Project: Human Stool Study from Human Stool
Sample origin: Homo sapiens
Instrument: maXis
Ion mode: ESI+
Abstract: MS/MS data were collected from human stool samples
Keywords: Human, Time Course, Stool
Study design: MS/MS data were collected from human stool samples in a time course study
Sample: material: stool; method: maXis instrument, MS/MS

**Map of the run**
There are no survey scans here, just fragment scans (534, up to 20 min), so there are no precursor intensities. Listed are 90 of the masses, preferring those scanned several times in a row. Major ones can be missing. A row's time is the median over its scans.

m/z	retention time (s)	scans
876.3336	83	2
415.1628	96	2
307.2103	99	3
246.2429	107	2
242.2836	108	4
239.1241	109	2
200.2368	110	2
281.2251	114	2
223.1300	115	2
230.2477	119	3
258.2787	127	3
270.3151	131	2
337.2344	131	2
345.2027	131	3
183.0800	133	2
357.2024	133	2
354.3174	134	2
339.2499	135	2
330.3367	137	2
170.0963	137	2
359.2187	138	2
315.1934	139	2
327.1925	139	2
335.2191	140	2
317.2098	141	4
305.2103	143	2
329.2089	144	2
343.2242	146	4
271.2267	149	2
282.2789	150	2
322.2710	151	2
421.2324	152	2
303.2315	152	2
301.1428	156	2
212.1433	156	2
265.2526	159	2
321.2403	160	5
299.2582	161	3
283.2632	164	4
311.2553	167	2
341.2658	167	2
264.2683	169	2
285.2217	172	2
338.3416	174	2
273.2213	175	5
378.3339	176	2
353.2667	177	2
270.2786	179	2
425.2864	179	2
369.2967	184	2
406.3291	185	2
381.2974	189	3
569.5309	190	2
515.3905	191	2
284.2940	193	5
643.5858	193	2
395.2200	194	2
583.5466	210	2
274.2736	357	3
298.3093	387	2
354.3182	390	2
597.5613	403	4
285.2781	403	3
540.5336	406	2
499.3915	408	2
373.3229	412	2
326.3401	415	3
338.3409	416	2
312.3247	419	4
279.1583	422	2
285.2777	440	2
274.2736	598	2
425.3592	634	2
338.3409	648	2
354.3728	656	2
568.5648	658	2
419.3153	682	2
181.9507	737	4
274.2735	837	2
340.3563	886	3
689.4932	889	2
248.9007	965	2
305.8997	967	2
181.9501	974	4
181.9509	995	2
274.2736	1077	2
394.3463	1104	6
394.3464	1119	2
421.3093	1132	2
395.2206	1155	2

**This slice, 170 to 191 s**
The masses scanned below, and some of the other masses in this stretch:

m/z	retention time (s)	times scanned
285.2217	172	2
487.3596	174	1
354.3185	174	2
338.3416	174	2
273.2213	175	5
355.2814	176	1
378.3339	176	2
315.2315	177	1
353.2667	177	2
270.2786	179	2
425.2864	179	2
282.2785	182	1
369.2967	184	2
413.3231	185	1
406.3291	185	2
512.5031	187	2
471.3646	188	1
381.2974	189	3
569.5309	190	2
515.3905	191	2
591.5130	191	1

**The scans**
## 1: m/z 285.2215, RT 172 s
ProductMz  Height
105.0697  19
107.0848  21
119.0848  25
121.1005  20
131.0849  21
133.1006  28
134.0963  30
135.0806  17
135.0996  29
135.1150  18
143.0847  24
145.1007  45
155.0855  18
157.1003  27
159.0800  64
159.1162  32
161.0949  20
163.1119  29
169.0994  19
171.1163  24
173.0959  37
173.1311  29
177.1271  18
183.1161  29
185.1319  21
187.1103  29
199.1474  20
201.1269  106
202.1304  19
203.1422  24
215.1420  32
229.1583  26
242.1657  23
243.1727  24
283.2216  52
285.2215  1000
The ion is C20H29O+. Estimated probability 1.00.
Fragment ions:
  105.0697 C8H9+ (loss of C12H20O)
  107.0848 C8H11+ (loss of C12H18O)
  119.0848 C9H11+ (loss of C11H18O)
  121.1005 C9H13+ (loss of C11H16O)
  131.0849 C10H11+ (loss of C10H18O)
  133.1006 C10H13+ (loss of C10H16O)
  135.0806 C9H11O+ (loss of C11H18)
  135.1150 C10H15+ (loss of C10H14O)
  143.0847 C11H11+ (loss of C9H18O)
  145.1007 C11H13+ (loss of C9H16O)
  155.0855 C12H11+ (loss of C8H18O)
  157.1003 C12H13+ (loss of C8H16O)
  159.0800 C11H11O+ (loss of C9H18)
  159.1162 C12H15+ (loss of C8H14O)
  161.0949 C11H13O+ (loss of C9H16)
  163.1119 C11H15O+ (loss of C9H14)
  169.0994 C13H13+ (loss of C7H16O)
  171.1163 C13H15+ (loss of C7H14O)
  173.0959 C12H13O+ (loss of C8H16)
  173.1311 C13H17+ (loss of C7H12O)
  177.1271 C12H17O+ (loss of C8H12)
  183.1161 C14H15+ (loss of C6H14O)
  185.1319 C14H17+ (loss of C6H12O)
  187.1103 C13H15O+ (loss of C7H14)
  199.1474 C15H19+ (loss of C5H10O)
  201.1269 C14H17O+ (loss of C6H12)
  203.1422 C14H19O+ (loss of C6H10)
  215.1420 C15H19O+ (loss of C5H10)
  229.1583 C16H21O+ (loss of C4H8)
  243.1727 C17H23O+ (loss of C3H6)
  285.2215 C20H29O+ precursor

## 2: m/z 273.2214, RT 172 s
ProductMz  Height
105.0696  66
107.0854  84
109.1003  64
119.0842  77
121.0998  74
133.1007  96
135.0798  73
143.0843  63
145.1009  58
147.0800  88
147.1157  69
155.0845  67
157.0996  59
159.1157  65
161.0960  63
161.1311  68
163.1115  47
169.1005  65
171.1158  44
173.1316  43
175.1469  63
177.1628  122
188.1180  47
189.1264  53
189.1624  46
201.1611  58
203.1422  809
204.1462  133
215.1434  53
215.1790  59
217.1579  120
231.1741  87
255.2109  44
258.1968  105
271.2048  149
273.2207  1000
Best ion formula, uncertain: C19H29O+. Estimated probability 0.82.
Fragment ions:
  105.0696 C8H9+ (loss of C11H20O)
  107.0854 C8H11+ (loss of C11H18O)
  109.1003 C8H13+ (loss of C11H16O)
  119.0842 C9H11+ (loss of C10H18O)
  121.0998 C9H13+ (loss of C10H16O)
  133.1007 C10H13+ (loss of C9H16O)
  135.0798 C9H11O+ (loss of C10H18)
  143.0843 C11H11+ (loss of C8H18O)
  145.1009 C11H13+ (loss of C8H16O)
  147.0800 C10H11O+ (loss of C9H18)
  147.1157 C11H15+ (loss of C8H14O)
  157.0996 C12H13+ (loss of C7H16O)
  159.1157 C12H15+ (loss of C7H14O)
  161.0960 C11H13O+ (loss of C8H16)
  161.1311 C12H17+ (loss of C7H12O)
  163.1115 C11H15O+ (loss of C8H14)
  171.1158 C13H15+ (loss of C6H14O)
  173.1316 C13H17+ (loss of C6H12O)
  175.1469 C13H19+ (loss of C6H10O)
  177.1628 C13H21+ (loss of C6H8O)
  189.1264 C13H17O+ (loss of C6H12)
  189.1624 C14H21+ (loss of C5H8O)
  203.1422 C14H19O+ (loss of C5H10)
  215.1434 C15H19O+ (loss of C4H10)
  215.1790 C16H23+ (loss of C3H6O)
  217.1579 C15H21O+ (loss of C4H8)
  231.1741 C16H23O+ (loss of C3H6)
  255.2109 C19H27+ (loss of H2O)
  273.2207 C19H29O+ precursor

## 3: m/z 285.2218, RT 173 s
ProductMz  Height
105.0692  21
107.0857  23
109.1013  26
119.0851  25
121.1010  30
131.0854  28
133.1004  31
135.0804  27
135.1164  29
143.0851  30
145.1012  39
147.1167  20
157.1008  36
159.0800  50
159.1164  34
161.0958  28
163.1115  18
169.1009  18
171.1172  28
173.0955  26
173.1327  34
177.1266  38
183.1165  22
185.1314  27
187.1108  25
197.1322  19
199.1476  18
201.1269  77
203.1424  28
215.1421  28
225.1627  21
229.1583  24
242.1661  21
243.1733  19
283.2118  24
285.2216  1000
The ion is C20H29O+. Estimated probability 1.00.
Fragment ions:
  105.0692 C8H9+ (loss of C12H20O)
  107.0857 C8H11+ (loss of C12H18O)
  109.1013 C8H13+ (loss of C12H16O)
  119.0851 C9H11+ (loss of C11H18O)
  121.1010 C9H13+ (loss of C11H16O)
  131.0854 C10H11+ (loss of C10H18O)
  133.1004 C10H13+ (loss of C10H16O)
  135.0804 C9H11O+ (loss of C11H18)
  135.1164 C10H15+ (loss of C10H14O)
  143.0851 C11H11+ (loss of C9H18O)
  145.1012 C11H13+ (loss of C9H16O)
  147.1167 C11H15+ (loss of C9H14O)
  157.1008 C12H13+ (loss of C8H16O)
  159.0800 C11H11O+ (loss of C9H18)
  159.1164 C12H15+ (loss of C8H14O)
  161.0958 C11H13O+ (loss of C9H16)
  163.1115 C11H15O+ (loss of C9H14)
  169.1009 C13H13+ (loss of C7H16O)
  171.1172 C13H15+ (loss of C7H14O)
  173.0955 C12H13O+ (loss of C8H16)
  173.1327 C13H17+ (loss of C7H12O)
  177.1266 C12H17O+ (loss of C8H12)
  183.1165 C14H15+ (loss of C6H14O)
  185.1314 C14H17+ (loss of C6H12O)
  187.1108 C13H15O+ (loss of C7H14)
  197.1322 C15H17+ (loss of C5H12O)
  199.1476 C15H19+ (loss of C5H10O)
  201.1269 C14H17O+ (loss of C6H12)
  203.1424 C14H19O+ (loss of C6H10)
  215.1421 C15H19O+ (loss of C5H10)
  225.1627 C17H21+ (loss of C3H8O)
  229.1583 C16H21O+ (loss of C4H8)
  243.1733 C17H23O+ (loss of C3H6)
  285.2216 C20H29O+ precursor

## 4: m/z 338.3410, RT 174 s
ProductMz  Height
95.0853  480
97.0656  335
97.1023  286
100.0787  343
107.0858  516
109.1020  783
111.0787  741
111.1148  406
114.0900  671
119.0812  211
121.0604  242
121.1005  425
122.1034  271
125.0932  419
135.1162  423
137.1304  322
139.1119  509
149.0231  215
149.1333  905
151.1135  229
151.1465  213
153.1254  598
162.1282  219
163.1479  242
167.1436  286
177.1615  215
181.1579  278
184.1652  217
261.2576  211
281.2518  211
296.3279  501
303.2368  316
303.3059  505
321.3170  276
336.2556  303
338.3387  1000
The ion is C22H44NO+. Estimated probability 0.96.
Fragment ions:
  95.0853 C7H11+
  97.0656 C6H9O+
  97.1023 C7H13+
  107.0858 C8H11+
  109.1020 C8H13+
  111.0787 C7H11O+
  114.0900 C6H12NO+
  121.1005 C9H13+
  135.1162 C10H15+
  139.1119 C9H15O+ (loss of C13H29N)
  149.1333 C11H17+
  151.1135 C10H15O+
  151.1465 C11H19+ (loss of C11H25NO)
  163.1479 C12H19+
  167.1436 C11H19O+ (loss of C11H25N)
  181.1579 C12H21O+ (loss of C10H23N)
  261.2576 C19H33+
  296.3279 C20H42N+ (loss of C2H2O)
  303.3059 C22H39+ (loss of H2O + NH3)
  321.3170 C22H41O+ (loss of NH3)
  338.3387 C22H44NO+ precursor

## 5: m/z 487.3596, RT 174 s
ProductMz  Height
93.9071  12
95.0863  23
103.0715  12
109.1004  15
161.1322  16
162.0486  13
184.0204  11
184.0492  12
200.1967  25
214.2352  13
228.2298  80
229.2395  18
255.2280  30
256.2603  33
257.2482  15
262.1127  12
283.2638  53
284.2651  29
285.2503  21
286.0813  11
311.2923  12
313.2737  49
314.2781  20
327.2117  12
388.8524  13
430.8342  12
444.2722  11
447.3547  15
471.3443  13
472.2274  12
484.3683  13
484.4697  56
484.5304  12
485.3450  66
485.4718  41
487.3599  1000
By mass alone: 95.0863 C7H11+.

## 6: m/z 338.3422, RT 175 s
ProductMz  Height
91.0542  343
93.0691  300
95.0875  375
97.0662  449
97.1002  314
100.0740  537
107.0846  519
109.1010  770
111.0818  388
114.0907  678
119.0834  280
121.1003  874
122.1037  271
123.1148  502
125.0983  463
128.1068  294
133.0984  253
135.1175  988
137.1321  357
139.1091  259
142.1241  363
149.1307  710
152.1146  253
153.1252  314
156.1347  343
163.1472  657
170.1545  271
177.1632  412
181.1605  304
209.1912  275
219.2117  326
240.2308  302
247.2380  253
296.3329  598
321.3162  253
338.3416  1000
Ion C22H44NO+, likely [M+H]+ of C22H43NO; structure open. Estimated probability 0.92. Likely class: Fatty Acyls.
Fragment ions:
  91.0542 C7H7+
  93.0691 C7H9+
  97.0662 C6H9O+
  97.1002 C7H13+
  100.0740 C5H10NO+
  107.0846 C8H11+
  109.1010 C8H13+
  111.0818 C7H11O+
  114.0907 C6H12NO+
  121.1003 C9H13+
  128.1068 C7H14NO+
  135.1175 C10H15+
  137.1321 C10H17+
  142.1241 C8H16NO+ (loss of C14H28)
  149.1307 C11H17+
  163.1472 C12H19+
  170.1545 C10H20NO+ (loss of C12H24)
  177.1632 C13H21+
  181.1605 C12H21O+ (loss of C10H23N)
  209.1912 C14H25O+ (loss of C8H19N)
  240.2308 C15H30NO+ (loss of C7H14)
  296.3329 C20H42N+ (loss of C2H2O)
  321.3162 C22H41O+ (loss of NH3)
  338.3416 C22H44NO+ precursor

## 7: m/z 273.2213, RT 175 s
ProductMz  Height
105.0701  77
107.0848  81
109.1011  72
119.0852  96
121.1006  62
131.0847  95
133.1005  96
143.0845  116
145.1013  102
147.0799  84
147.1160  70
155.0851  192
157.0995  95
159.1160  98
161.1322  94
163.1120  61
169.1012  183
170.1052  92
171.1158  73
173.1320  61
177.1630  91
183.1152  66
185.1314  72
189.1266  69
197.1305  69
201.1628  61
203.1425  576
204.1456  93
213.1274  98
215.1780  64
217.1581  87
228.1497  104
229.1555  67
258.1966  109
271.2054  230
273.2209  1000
Ion C19H29O+, likely [M+H]+ of C19H28O; structure open. Estimated probability 0.73.
Fragment ions:
  105.0701 C8H9+ (loss of C11H20O)
  107.0848 C8H11+ (loss of C11H18O)
  109.1011 C8H13+ (loss of C11H16O)
  119.0852 C9H11+ (loss of C10H18O)
  121.1006 C9H13+ (loss of C10H16O)
  131.0847 C10H11+ (loss of C9H18O)
  133.1005 C10H13+ (loss of C9H16O)
  143.0845 C11H11+ (loss of C8H18O)
  145.1013 C11H13+ (loss of C8H16O)
  147.0799 C10H11O+ (loss of C9H18)
  147.1160 C11H15+ (loss of C8H14O)
  157.0995 C12H13+ (loss of C7H16O)
  159.1160 C12H15+ (loss of C7H14O)
  161.1322 C12H17+ (loss of C7H12O)
  163.1120 C11H15O+ (loss of C8H14)
  171.1158 C13H15+ (loss of C6H14O)
  173.1320 C13H17+ (loss of C6H12O)
  177.1630 C13H21+ (loss of C6H8O)
  185.1314 C14H17+ (loss of C5H12O)
  189.1266 C13H17O+ (loss of C6H12)
  201.1628 C15H21+ (loss of C4H8O)
  203.1425 C14H19O+ (loss of C5H10)
  215.1780 C16H23+ (loss of C3H6O)
  217.1581 C15H21O+ (loss of C4H8)
  273.2209 C19H29O+ precursor

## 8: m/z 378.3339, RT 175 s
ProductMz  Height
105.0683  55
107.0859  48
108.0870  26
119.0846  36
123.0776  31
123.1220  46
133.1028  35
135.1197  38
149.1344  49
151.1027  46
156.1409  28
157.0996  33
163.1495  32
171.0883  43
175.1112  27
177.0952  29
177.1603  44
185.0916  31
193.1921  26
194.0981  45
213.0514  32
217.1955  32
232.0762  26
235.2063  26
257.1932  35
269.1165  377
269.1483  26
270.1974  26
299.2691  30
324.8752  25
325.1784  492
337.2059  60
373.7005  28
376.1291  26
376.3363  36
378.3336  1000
By mass alone: 163.1495 C12H19+, 149.1344 C11H17+.

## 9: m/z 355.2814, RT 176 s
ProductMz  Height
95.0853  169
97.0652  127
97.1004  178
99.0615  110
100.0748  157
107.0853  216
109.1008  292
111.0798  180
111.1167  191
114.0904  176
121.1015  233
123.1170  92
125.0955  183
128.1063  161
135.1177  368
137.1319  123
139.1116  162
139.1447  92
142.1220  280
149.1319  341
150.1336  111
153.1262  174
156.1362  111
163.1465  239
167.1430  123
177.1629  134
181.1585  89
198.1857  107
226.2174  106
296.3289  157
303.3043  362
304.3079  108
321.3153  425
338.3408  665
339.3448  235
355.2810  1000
By mass alone: 135.1177 C10H15+, 111.1167 C8H15+, 97.1004 C7H13+.

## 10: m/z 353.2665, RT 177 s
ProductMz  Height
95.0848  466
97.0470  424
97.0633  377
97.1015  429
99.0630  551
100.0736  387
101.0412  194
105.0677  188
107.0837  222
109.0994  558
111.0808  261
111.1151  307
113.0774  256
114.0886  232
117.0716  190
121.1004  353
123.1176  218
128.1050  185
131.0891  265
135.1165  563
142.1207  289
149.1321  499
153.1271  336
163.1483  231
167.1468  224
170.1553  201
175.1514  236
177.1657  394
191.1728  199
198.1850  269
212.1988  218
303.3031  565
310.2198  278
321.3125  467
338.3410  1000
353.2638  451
By mass alone: 123.1176 C9H15+, 111.1151 C8H15+, 97.1015 C7H13+.

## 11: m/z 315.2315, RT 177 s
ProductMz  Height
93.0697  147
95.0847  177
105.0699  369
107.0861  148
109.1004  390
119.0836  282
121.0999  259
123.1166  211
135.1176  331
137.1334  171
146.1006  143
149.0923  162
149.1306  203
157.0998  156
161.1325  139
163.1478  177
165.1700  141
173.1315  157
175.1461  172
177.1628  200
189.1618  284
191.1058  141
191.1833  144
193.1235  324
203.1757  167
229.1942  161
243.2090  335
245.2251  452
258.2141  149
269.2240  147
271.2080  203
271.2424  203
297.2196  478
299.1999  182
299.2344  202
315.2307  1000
The ion is C21H31O2+. Estimated probability 0.93.
Fragment ions:
  93.0697 C7H9+
  95.0847 C7H11+
  105.0699 C8H9+
  107.0861 C8H11+
  109.1004 C8H13+
  121.0999 C9H13+ (loss of C12H18O2)
  123.1166 C9H15+ (loss of C12H16O2)
  135.1176 C10H15+ (loss of C11H16O2)
  137.1334 C10H17+ (loss of C11H14O2)
  149.1306 C11H17+ (loss of C10H14O2)
  157.0998 C12H13+ (loss of C9H18O2)
  161.1325 C12H17+ (loss of C9H14O2)
  163.1478 C12H19+ (loss of C9H12O2)
  173.1315 C13H17+ (loss of C8H14O2)
  175.1461 C13H19+ (loss of C8H12O2)
  177.1628 C13H21+ (loss of C8H10O2)
  189.1618 C14H21+ (loss of C7H10O2)
  191.1058 C12H15O2+ (loss of C9H16)
  193.1235 C12H17O2+ (loss of C9H14)
  229.1942 C17H25+ (loss of C4H6O2)
  243.2090 C18H27+ (loss of C3H4O2)
  245.2251 C18H29+ (loss of C3H2O2)
  269.2240 C20H29+ (loss of CH2O2)
  271.2080 C19H27O+ (loss of C2H4O)
  271.2424 C20H31+ (loss of CO2)
  297.2196 C21H29O+ (loss of H2O)
  299.1999 C20H27O2+ (loss of CH4)
  315.2307 C21H31O2+ precursor

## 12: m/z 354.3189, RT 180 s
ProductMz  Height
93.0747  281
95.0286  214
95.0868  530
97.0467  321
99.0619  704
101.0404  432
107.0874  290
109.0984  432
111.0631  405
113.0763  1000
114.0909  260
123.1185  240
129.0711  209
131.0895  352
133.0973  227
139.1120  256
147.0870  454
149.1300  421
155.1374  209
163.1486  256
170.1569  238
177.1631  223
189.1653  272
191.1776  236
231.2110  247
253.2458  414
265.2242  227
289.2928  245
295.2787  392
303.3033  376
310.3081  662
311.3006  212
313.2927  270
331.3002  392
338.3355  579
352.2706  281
By mass alone: 123.1185 C9H15+, 107.0874 C8H11+, 95.0868 C7H11+.

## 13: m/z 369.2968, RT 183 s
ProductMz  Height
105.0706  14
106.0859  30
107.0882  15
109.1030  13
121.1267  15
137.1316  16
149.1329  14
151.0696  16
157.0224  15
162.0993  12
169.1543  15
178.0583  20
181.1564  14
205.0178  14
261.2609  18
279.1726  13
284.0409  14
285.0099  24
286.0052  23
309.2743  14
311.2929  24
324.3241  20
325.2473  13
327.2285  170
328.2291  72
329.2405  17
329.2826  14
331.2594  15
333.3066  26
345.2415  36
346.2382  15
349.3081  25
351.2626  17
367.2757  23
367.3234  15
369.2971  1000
By mass alone: 109.1030 C8H13+, 106.0859 C4H12NO2+.

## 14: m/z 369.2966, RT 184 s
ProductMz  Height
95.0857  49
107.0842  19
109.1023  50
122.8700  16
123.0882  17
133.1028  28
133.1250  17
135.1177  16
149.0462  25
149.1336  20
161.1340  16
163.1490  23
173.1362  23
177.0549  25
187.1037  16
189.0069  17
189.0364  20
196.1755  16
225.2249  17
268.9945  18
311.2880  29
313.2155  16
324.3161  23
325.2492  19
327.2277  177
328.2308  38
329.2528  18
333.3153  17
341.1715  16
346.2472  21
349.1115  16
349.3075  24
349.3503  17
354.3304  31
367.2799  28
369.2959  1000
By mass alone: 163.1490 C12H19+, 149.1336 C11H17+, 135.1177 C10H15+, 109.1023 C8H13+.

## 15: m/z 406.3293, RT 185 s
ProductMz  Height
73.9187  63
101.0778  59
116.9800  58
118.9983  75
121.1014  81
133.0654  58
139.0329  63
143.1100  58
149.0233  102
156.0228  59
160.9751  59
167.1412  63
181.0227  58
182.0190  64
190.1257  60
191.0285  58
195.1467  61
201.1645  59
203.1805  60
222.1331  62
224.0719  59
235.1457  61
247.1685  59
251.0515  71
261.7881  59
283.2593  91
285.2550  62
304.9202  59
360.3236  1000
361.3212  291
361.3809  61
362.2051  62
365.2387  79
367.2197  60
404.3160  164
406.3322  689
Best ion formula, uncertain: C25H44NO3+. Estimated probability 0.60.
Fragment ions:
  121.1014 C9H13+
  133.0654 C9H9O+
  149.0233 C8H5O3+
  167.1412 C11H19O+
  201.1645 C15H21+
  203.1805 C15H23+
  247.1685 C16H23O2+ (loss of C9H21NO)
  285.2550 C21H33+ (loss of C4H11NO3)
  360.3236 C24H42NO+ (loss of CH2O2)
  406.3322 C25H44NO3+ precursor

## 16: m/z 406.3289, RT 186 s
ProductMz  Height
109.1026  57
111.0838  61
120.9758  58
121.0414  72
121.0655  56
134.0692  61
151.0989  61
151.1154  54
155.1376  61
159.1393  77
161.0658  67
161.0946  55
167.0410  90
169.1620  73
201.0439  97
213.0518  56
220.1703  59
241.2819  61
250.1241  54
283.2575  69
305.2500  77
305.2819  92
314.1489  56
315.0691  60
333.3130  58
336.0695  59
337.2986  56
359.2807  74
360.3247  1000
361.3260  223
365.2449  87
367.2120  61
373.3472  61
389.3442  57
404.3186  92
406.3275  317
Neutral losses: CH2O2 to 360.3247. By mass alone: 109.1026 C8H13+. Candidate ion formulas, none certain: C25H44NO3+, score 0.41.

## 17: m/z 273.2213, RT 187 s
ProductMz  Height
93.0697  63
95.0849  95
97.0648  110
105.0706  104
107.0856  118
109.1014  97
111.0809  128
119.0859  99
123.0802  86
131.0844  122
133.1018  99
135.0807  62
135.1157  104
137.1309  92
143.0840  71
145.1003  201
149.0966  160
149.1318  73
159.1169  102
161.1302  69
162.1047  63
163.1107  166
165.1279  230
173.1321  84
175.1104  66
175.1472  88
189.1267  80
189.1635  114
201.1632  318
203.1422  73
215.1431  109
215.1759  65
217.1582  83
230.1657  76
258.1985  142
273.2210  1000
The ion is C19H29O+. Estimated probability 0.99.
Fragment ions:
  93.0697 C7H9+ (loss of C12H20O)
  95.0849 C7H11+ (loss of C12H18O)
  97.0648 C6H9O+ (loss of C13H20)
  105.0706 C8H9+ (loss of C11H20O)
  107.0856 C8H11+ (loss of C11H18O)
  109.1014 C8H13+ (loss of C11H16O)
  111.0809 C7H11O+ (loss of C12H18)
  119.0859 C9H11+ (loss of C10H18O)
  123.0802 C8H11O+ (loss of C11H18)
  131.0844 C10H11+ (loss of C9H18O)
  133.1018 C10H13+ (loss of C9H16O)
  135.0807 C9H11O+ (loss of C10H18)
  135.1157 C10H15+ (loss of C9H14O)
  137.1309 C10H17+ (loss of C9H12O)
  143.0840 C11H11+ (loss of C8H18O)
  145.1003 C11H13+ (loss of C8H16O)
  149.0966 C10H13O+ (loss of C9H16)
  149.1318 C11H17+ (loss of C8H12O)
  159.1169 C12H15+ (loss of C7H14O)
  163.1107 C11H15O+ (loss of C8H14)
  165.1279 C11H17O+ (loss of C8H12)
  173.1321 C13H17+ (loss of C6H12O)
  175.1104 C12H15O+ (loss of C7H14)
  175.1472 C13H19+ (loss of C6H10O)
  189.1267 C13H17O+ (loss of C6H12)
  189.1635 C14H21+ (loss of C5H8O)
  201.1632 C15H21+ (loss of C4H8O)
  203.1422 C14H19O+ (loss of C5H10)
  215.1431 C15H19O+ (loss of C4H10)
  217.1582 C15H21O+ (loss of C4H8)
  273.2210 C19H29O+ precursor
Candidates for C19H28O [M+H]+, with the chance of each:
  7% CC1=C2CC3CCC(C4CCCC4)C2(CC1=O)C3(C)C
  7% CC(C)C1=C2CCC3(C)CCC(=O)C=C3CC2(C)CC1
  86% none of these

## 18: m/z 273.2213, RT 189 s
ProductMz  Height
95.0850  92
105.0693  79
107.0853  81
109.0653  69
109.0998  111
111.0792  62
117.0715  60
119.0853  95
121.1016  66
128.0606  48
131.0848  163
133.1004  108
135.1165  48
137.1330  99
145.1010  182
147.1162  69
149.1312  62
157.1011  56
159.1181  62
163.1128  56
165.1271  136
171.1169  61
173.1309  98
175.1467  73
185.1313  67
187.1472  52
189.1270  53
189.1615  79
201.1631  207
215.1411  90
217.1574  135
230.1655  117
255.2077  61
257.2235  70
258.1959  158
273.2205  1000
The ion is C19H29O+. Estimated probability 0.99.
Fragment ions:
  95.0850 C7H11+ (loss of C12H18O)
  105.0693 C8H9+ (loss of C11H20O)
  107.0853 C8H11+ (loss of C11H18O)
  109.0653 C7H9O+ (loss of C12H20)
  109.0998 C8H13+ (loss of C11H16O)
  111.0792 C7H11O+ (loss of C12H18)
  117.0715 C9H9+ (loss of C10H20O)
  119.0853 C9H11+ (loss of C10H18O)
  121.1016 C9H13+ (loss of C10H16O)
  131.0848 C10H11+ (loss of C9H18O)
  133.1004 C10H13+ (loss of C9H16O)
  135.1165 C10H15+ (loss of C9H14O)
  137.1330 C10H17+ (loss of C9H12O)
  145.1010 C11H13+ (loss of C8H16O)
  147.1162 C11H15+ (loss of C8H14O)
  149.1312 C11H17+ (loss of C8H12O)
  157.1011 C12H13+ (loss of C7H16O)
  159.1181 C12H15+ (loss of C7H14O)
  163.1128 C11H15O+ (loss of C8H14)
  165.1271 C11H17O+ (loss of C8H12)
  171.1169 C13H15+ (loss of C6H14O)
  173.1309 C13H17+ (loss of C6H12O)
  175.1467 C13H19+ (loss of C6H10O)
  185.1313 C14H17+ (loss of C5H12O)
  187.1472 C14H19+ (loss of C5H10O)
  189.1270 C13H17O+ (loss of C6H12)
  201.1631 C15H21+ (loss of C4H8O)
  215.1411 C15H19O+ (loss of C4H10)
  217.1574 C15H21O+ (loss of C4H8)
  273.2205 C19H29O+ precursor
Candidates for C19H28O [M+H]+, with the chance of each:
  6% CC(C)C1=C2CCC3(C)CCC(=O)C=C3CC2(C)CC1
  4% CC(C)C1=C2CCC3(C)CCCC=C3CC2(C)CC1=O
  4% CC1=C2CC3CCC(C4CCCC4)C2(CC1=O)C3(C)C
  86% none of these

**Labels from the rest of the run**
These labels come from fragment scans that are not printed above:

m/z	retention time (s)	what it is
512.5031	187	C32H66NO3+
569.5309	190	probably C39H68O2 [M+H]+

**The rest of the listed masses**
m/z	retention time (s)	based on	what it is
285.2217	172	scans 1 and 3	C20H29O+
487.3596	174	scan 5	unassigned
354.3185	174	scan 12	unassigned
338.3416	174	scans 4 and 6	probably C22H43NO [M+H]+
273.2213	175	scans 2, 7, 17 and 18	probably C19H28O [M+H]+
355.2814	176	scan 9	unassigned
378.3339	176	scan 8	unassigned
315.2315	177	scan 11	C21H31O2+
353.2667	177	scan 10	unassigned
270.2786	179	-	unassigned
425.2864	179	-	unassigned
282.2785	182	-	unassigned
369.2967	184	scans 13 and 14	unassigned
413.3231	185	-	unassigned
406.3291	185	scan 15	tentatively C25H44NO3+
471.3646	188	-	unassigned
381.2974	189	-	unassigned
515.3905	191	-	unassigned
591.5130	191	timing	probably [M+Na]+ of the molecule that gives 569.5309 (C39H68O2)

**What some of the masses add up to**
- At 190 s, 2 masses probably come from one molecule, C39H68O2: 569.5309 [M+H]+ and 591.5130 [M+Na]+.